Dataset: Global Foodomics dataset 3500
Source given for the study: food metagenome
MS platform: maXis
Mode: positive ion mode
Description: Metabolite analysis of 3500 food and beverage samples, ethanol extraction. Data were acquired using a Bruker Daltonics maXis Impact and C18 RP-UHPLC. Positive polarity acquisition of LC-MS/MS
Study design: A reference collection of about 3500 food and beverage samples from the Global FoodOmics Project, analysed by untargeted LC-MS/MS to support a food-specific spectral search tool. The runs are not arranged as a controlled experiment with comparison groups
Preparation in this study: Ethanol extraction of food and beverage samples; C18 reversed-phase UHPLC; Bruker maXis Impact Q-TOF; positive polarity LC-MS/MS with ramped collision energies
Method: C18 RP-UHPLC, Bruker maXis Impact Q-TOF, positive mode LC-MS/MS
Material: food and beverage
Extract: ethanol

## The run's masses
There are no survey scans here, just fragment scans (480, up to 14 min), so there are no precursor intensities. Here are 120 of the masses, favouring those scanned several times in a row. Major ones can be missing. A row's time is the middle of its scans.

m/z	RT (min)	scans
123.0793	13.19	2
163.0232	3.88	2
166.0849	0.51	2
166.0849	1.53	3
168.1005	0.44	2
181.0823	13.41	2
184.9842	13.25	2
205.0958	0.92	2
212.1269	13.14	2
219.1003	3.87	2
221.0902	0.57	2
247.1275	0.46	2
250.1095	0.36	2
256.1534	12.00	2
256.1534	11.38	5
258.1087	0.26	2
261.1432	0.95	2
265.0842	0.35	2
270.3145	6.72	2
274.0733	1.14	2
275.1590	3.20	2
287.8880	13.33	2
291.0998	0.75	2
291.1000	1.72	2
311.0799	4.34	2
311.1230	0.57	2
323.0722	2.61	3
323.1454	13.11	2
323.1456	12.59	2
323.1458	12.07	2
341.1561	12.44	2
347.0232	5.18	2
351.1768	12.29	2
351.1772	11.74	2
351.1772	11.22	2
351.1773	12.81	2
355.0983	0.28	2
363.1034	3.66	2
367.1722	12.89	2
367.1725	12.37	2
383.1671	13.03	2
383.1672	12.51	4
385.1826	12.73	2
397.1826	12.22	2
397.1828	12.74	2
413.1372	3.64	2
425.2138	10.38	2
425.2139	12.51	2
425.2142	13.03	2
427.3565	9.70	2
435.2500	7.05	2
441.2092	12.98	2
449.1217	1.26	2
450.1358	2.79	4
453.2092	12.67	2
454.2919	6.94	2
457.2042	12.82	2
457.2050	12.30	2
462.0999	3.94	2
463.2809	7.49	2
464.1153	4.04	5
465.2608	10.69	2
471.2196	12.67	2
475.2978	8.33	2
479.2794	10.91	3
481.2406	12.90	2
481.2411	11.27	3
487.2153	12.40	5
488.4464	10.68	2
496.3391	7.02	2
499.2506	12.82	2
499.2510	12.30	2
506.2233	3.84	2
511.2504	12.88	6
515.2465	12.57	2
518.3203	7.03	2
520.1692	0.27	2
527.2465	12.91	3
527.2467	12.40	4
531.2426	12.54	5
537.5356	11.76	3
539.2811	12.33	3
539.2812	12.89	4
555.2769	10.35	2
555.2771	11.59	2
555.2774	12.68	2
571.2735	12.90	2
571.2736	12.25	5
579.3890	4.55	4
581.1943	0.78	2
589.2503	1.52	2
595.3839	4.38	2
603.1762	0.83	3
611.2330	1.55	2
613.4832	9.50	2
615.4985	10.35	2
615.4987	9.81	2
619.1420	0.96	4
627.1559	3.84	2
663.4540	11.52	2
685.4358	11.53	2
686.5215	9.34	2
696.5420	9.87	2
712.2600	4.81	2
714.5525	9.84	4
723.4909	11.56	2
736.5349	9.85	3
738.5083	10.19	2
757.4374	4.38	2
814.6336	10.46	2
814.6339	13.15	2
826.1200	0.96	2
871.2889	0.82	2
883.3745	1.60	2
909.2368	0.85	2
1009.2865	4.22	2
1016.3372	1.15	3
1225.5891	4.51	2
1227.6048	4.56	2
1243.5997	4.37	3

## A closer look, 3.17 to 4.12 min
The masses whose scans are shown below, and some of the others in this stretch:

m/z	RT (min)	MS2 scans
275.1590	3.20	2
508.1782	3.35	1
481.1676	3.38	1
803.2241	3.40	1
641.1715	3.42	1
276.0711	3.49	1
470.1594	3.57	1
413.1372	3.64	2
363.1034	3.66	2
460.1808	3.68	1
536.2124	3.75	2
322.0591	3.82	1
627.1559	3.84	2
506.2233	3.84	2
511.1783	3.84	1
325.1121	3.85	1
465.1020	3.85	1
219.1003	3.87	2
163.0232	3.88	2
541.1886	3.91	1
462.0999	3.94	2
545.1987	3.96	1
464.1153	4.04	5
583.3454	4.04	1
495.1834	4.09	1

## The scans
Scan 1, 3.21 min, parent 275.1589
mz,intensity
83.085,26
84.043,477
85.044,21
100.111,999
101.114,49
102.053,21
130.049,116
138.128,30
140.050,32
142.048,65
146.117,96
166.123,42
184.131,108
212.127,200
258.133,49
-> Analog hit: gamma-Glutamylleucine | CC(C)CC(NC(=O)CCC(N)C(=O)O)C(=O)O | [M+H]+ | delta +14.0157 | +CH2. Formula C12H22N2O5, [M+H]+. Suggests one more CH2 (methylated form or homolog). Treat the relationship as a lead only.
Assigned peaks:
- 212.127: C11H18NO3+ (CH5NO2 lost)
- 184.131: C10H18NO2+ (C2H5NO3 lost)
- 166.123: C10H16NO+
- 146.117: C7H16NO2+
- 142.048: C6H8NO3+
- 130.049: C5H8NO3+
- 100.111: C6H14N+
- 84.043: C4H6NO+

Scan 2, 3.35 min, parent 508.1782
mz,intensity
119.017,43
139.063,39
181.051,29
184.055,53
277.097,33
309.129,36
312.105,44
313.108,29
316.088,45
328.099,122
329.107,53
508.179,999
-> Ranked ion formulas (unconfirmed): C28H30NO6S+ 0.17. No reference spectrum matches.

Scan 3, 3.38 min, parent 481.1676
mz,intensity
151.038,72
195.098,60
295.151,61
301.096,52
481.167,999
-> C23H29O11+; most likely C23H28O11 as [M+H]+. No structure assigned. A better scan would help confirm this.
Assigned peaks:
- 481.167: precursor
- 295.151: C16H23O5+
- 195.098: C11H15O3+
- 151.038: C8H7O3+

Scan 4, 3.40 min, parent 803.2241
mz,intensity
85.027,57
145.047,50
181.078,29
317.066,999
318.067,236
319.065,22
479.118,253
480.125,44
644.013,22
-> C34H43O22+; most likely C34H42O22 as [M+H]+. No structure assigned. Class: Flavonoids.
Assigned peaks:
- 145.047: C6H9O4+
- 85.027: C4H5O2+
Candidates for C34H42O22 [M+H]+, with the chance of each:
- COc1cc(-c2oc3cc(OC4OC(COC5OC(CO)C(O)C(O)C5O)C(O)C(O)C4O)cc(O)c3c(=O)c2OC2OC(CO)C(O)C(O)C2O)ccc1O (21%)
- Brassicoside, COc1cc(-c2oc3cc(OC4OC(CO)C(O)C(O)C4O)cc(O)c3c(=O)c2OC2OC(CO)C(O)C(O)C2OC2OC(CO)C(O)C(O)C2O)ccc1O (5%)
- COc1cc(-c2oc3cc(OC4OC(CO)C(O)C(O)C4OC4OC(CO)C(O)C(O)C4O)cc(O)c3c(=O)c2OC2OC(CO)C(O)C(O)C2O)ccc1O (in silico) (5%)
- Isorhamnetin 3-gentiobioside-7-glucoside, COc1cc(-c2oc3cc(OC4OC(CO)C(O)C(O)C4O)cc(O)c3c(=O)c2OC2OC(COC3OC(CO)C(O)C(O)C3O)C(O)C(O)C2O)ccc1O (4%)
- something else (65%)

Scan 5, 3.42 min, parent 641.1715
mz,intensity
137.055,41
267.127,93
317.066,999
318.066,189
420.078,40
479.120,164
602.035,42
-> Composition C28H33O17+; not identified further.

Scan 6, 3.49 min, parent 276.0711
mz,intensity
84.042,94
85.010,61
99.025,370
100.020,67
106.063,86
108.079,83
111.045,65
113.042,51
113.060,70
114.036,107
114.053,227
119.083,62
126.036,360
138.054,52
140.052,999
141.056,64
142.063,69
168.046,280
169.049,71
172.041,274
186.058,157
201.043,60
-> C11H18NO3S2+; most likely C11H17NO3S2 as [M+H]+. No structure assigned.
Assigned peaks:
- 186.058: C8H12NO2S+ (C3H6OS lost)
- 172.041: C7H10NO2S+
- 168.046: C8H10NOS+
- 142.063: C10H8N+
- 140.052: C7H10NS+
- 138.054: C7H8NO2+
- 126.036: C6H8NS+
- 119.083: C9H11+
- 114.053: C5H8NO2+
- 114.036: C5H8NS+
- 113.060: C6H9O2+
- 113.042: C6H9S+
- 111.045: C6H7O2+
- 108.079: C7H10N+
- 106.063: C7H8N+
- 100.020: C4H6NS+
- 99.025: C5H7S+
- 85.010: C4H5S+
- 84.042: C4H6NO+

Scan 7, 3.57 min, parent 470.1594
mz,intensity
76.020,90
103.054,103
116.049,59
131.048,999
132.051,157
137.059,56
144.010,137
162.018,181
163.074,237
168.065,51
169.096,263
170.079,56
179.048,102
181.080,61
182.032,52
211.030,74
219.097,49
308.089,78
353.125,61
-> C20H28N3O8S+; most likely C20H27N3O8S as [M+H]+. No structure assigned.
Assigned peaks:
- 353.125: C14H25O8S+
- 211.030: C12H7N2S+
- 181.080: C5H13N2O5+
- 170.079: C8H12NO3+
- 169.096: C8H13N2O2+
- 168.065: C8H10NO3+
- 163.074: C10H11O2+
- 144.010: C5H6NO2S+
- 137.059: C8H9O2+
- 131.048: C9H7O+
- 116.049: C8H6N+
- 103.054: C8H7+
- 76.020: C2H6NS+
Candidates for C20H27N3O8S [M+H]+, with the chance of each:
- COc1cc(C=CCSCC(NC(=O)CCC(N)C(=O)O)C(=O)NCC(=O)O)ccc1O (23%)
- COc1cc(C=CCNC(CCC(=O)NC(CS)C(=O)NCC(=O)O)C(=O)O)ccc1O (in silico) (5%)
- something else (72%)

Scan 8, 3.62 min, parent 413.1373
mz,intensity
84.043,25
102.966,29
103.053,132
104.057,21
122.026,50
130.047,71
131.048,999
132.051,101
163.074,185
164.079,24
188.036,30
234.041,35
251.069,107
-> Level 2: C18H24N2O7S | [M+H]+ | COc1cc(C=CCNC(CCC(=O)NC(CS)C(=O)O)C(=O)O)ccc1O.
Assigned peaks:
- 234.041: C8H12NO5S+ (*C(CCC(=O)NC(CS)C(=O)O)C(=O)O)
- 188.036: C7H10NO3S+
- 163.074: C10H11O2+ (*CC=Cc1ccc(O)c(OC)c1)
- 131.048: C9H7O+
- 130.047: C5H8NO3+
- 122.026: C3H8NO2S+
- 103.053: C8H7+
- 84.043: C4H6NO+

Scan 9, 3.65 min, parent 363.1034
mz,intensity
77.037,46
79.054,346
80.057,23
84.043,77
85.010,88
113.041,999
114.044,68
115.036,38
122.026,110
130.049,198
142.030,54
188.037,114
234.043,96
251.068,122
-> C14H23N2O5S2+; most likely C14H22N2O5S2 as [M+H]+. No structure assigned.
Assigned peaks:
- 251.068: C8H15N2O5S+
- 188.037: C7H10NO3S+
- 142.030: C6H8NOS+
- 130.049: C5H8NO3+
- 122.026: C3H8NO2S+
- 113.041: C6H9S+
- 85.010: C4H5S+
- 84.043: C4H6NO+
- 79.054: C6H7+
- 77.037: C6H5+
Candidates for C14H22N2O5S2 [M+H]+, with the chance of each:
- O=C(CCC(NCC=CC=CCS)C(=O)O)NC(CS)C(=O)O (in silico) (20%)
- something else (80%)

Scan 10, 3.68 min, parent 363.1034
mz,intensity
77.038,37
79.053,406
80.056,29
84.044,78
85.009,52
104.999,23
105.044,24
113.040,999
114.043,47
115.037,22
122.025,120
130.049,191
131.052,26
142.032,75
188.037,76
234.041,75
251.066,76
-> C14H23N2O5S2+; most likely C14H22N2O5S2 as [M+H]+. No structure assigned.
Assigned peaks:
- 234.041: C8H12NO5S+
- 188.037: C7H10NO3S+
- 142.032: C6H8NOS+
- 130.049: C5H8NO3+
- 122.025: C3H8NO2S+
- 113.040: C6H9S+
- 85.009: C4H5S+
- 84.044: C4H6NO+
- 79.053: C6H7+
Candidates for C14H22N2O5S2 [M+H]+, with the chance of each:
- O=C(CCC(NCC=CC=CCS)C(=O)O)NC(CS)C(=O)O (in silico) (20%)
- something else (80%)

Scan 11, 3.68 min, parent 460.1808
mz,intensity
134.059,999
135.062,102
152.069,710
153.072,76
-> Composition C20H30NO11+; not identified further.
Assigned peaks:
- 152.069: C8H10NO2+
- 134.059: C8H8NO+

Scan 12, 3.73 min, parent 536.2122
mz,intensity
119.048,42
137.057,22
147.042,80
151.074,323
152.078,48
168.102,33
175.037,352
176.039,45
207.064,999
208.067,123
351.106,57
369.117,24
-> Composition C26H34NO11+; not identified further.
Assigned peaks:
- 351.106: C17H19O8+
- 207.064: C11H11O4+
- 175.037: C10H7O3+
- 151.074: C9H11O2+
- 147.042: C9H7O2+
- 119.048: C8H7O+

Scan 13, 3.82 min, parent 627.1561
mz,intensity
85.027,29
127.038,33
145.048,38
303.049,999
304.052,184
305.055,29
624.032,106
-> [M+H]+ of Quercetin-3,4'-O-di-beta-glucoside (C27H30O17); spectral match. c1cc(OC2OC(CO)C(O)C(O)C2O)c(O)cc1-c1oc2cc(O)cc(O)c2c(=O)c1OC1OC(CO)C(O)C(O)C1O Could also be O=c1c(OC2OC(CO)C(OC3OC(CO)C(O)C(O)C3O)C(O)C2O)c(-c2ccc(O)c(O)c2)oc2cc(O)cc(O)c12.
Assigned peaks:
- 303.049: C15H11O7+
- 145.048: C6H9O4+
- 127.038: C6H7O3+
- 85.027: C4H5O2+

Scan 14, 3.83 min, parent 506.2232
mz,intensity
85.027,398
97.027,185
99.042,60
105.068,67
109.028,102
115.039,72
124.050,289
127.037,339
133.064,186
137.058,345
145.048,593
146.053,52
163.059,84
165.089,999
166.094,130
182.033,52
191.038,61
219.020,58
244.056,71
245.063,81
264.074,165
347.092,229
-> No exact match. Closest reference: 4-Allyl-o-phenylenebis(beta-D-glucopyranoside), C=CCc1ccc(OC2OC(CO)C(O)C(O)C2O)c(OC2OC(CO)C(O)C(O)C2O)c1 ([M+NH4]+ 492.2076), shifted by +14.0157 (+CH2). Likely C22H32O12, observed as [M+NH4]+. The link is tentative.
Assigned peaks:
- 165.089: C10H13O2+
- 163.059: C6H11O5+
- 145.048: C6H9O4+
- 137.058: C8H9O2+
- 133.064: C9H9O+
- 127.037: C6H7O3+
- 115.039: C5H7O3+
- 109.028: C6H5O2+
- 105.068: C8H9+
- 99.042: C5H7O2+
- 97.027: C5H5O2+
- 85.027: C4H5O2+

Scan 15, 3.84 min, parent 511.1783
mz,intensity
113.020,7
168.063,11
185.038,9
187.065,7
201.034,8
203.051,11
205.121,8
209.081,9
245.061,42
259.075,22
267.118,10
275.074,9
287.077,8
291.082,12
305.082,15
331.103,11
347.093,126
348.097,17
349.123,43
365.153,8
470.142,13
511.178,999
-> Comes out with scan 14, and together they fit one molecule, C22H32O12, as [M+NH4]+ there and [M+Na]+ here. That would make the ion C22H32NaO12+.
Assigned peaks:
- 511.178: precursor
- 349.123: C16H22NaO7+
- 209.081: C11H13O4+
- 205.121: C13H17O2+
- 201.034: C6H10NaO6+
- 113.020: C3H6NaO3+
Candidates for C22H32O12 [M+Na]+, with the chance of each:
- Eugenol gentiobioside, C=CCc1ccc(OC2OC(COC3OC(CO)C(O)C(O)C3O)C(O)C(O)C2O)c(OC)c1 (22%)
- something else (78%)

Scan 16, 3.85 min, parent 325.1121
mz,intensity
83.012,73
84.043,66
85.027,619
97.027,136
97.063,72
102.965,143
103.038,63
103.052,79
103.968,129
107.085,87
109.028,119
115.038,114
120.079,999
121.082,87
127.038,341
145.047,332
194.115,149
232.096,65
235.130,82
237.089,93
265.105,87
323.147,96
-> Precursor loses C6H12O6 to 145.047. Small ions: 107.085 C8H11+. Ranked ion formulas (unconfirmed): C13H17N4O6+ 0.13. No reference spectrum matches.

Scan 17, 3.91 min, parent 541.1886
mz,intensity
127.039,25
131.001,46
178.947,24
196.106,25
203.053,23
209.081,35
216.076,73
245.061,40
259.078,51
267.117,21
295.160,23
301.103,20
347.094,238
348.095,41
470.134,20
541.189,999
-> Best ion formula, uncertain: C23H34NaO13+.
Assigned peaks:
- 541.189: precursor
- 301.103: C15H18NaO5+
- 127.039: C6H7O3+

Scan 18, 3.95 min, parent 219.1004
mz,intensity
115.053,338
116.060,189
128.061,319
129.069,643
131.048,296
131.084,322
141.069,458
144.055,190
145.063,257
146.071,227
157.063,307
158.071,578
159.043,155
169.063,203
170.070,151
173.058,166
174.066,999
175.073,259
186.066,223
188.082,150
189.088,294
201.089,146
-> Composition C13H15O3+; not identified further.
Assigned peaks:
- 201.089: C13H13O2+ (H2O lost)
- 189.088: C12H13O2+ (CH2O lost)
- 175.073: C11H11O2+ (C2H4O lost)
- 173.058: C11H9O2+ (C2H6O lost)
- 169.063: C12H9O+
- 159.043: C10H7O2+ (C3H8O lost)
- 157.063: C11H9O+ (C2H6O2 lost)
- 145.063: C10H9O+ (C3H6O2 lost)
- 141.069: C11H9+ (C2H6O3 lost)
- 131.084: C10H11+ (C3H4O3 lost)
- 131.048: C9H7O+ (C4H8O2 lost)
- 129.069: C10H9+ (C3H6O3 lost)
- 115.053: C9H7+

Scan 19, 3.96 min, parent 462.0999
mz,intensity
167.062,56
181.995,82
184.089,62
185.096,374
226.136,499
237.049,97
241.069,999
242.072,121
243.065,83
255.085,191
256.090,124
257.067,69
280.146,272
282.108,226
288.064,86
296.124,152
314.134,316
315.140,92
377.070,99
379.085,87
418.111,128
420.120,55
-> Precursor loses CO2 to 418.111. Ranked ion formulas (unconfirmed): C14H25NO14P+ 0.50. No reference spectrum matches.

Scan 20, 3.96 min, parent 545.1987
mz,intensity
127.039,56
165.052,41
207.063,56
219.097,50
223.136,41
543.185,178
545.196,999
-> Best ion formula, uncertain: C26H34NaO11+. A better scan would help confirm this.

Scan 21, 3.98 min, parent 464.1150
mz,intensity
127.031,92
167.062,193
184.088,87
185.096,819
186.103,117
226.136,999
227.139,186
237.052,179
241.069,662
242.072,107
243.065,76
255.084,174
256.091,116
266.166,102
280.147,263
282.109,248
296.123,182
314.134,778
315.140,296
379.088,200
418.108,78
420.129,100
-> Ranked ion formulas (unconfirmed): C20H22N3O8S+ 0.32. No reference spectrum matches.

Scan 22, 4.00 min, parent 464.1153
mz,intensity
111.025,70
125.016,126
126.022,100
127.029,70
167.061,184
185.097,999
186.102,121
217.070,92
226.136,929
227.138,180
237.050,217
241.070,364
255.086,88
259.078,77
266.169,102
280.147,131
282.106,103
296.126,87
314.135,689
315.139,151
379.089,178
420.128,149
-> No confident formula. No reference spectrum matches.

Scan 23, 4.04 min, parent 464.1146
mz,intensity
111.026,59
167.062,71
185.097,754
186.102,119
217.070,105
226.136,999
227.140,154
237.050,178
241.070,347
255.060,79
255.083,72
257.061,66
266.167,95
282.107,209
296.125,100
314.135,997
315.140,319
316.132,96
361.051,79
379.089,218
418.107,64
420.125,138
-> Precursor loses CO2 to 420.125. Ranked ion formulas (unconfirmed): C17H26N3O8S2+ 0.35. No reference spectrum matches.

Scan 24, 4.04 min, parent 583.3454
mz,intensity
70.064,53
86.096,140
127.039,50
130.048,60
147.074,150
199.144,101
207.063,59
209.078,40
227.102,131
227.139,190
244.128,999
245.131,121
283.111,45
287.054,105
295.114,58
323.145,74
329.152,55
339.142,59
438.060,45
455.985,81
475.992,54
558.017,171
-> Small ions: 86.096 C5H12N+, 70.064 C4H8N+. No confident formula. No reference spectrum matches.

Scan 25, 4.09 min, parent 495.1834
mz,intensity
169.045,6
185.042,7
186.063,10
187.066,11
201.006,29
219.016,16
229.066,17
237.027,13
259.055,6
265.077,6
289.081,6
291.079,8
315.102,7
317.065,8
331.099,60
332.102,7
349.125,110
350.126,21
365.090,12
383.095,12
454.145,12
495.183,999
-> C22H32NaO11+; most likely C22H32O11 as [M+Na]+. No structure assigned. A better scan would help confirm this.
Assigned peaks:
- 495.183: precursor
- 291.079: C13H16NaO6+
- 169.045: C6H10NaO4+
Candidates for C22H32O11 [M+Na]+, with the chance of each:
- Eugenol rutinoside, C=CCc1ccc(OC2OC(COC3OC(C)C(O)C(O)C3O)C(O)C(O)C2O)c(OC)c1 (13%)
- something else (87%)

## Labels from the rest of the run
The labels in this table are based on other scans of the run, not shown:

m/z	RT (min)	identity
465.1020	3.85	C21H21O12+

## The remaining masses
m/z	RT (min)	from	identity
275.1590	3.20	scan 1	probably C12H22N2O5 [M+H]+
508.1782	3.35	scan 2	unlabelled
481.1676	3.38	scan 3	probably C23H28O11 [M+H]+
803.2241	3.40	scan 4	probably C34H42O22 [M+H]+
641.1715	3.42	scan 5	C28H33O17+
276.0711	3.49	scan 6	probably C11H17NO3S2 [M+H]+
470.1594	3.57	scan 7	probably C20H27N3O8S [M+H]+
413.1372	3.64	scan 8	putatively COc1cc(C=CCNC(CCC(=O)NC(CS)C(=O)O)C(=O)O)ccc1O, C18H24N2O7S [M+H]+
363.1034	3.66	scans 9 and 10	probably C14H22N2O5S2 [M+H]+
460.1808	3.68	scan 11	C20H30NO11+
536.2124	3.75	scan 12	C26H34NO11+
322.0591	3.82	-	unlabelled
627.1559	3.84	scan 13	putatively Quercetin-3,4'-O-di-beta-glucoside or an isomer, C27H30O17 [M+H]+
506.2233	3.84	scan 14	probably C22H32O12 [M+NH4]+
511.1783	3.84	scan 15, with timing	probably [M+Na]+ of the molecule that gives 506.2233 (C22H32O12)
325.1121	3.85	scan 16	unlabelled
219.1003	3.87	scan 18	C13H15O3+
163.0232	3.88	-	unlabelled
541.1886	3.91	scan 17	tentatively C23H34NaO13+
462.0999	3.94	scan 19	unlabelled
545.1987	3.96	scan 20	tentatively C26H34NaO11+
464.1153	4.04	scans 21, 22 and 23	unlabelled
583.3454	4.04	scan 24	unlabelled
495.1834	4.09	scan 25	probably C22H32O11 [M+Na]+

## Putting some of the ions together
- At 3.84 min, 2 masses probably come from one molecule, C22H32O12: 506.2233 [M+NH4]+ and 511.1783 [M+Na]+.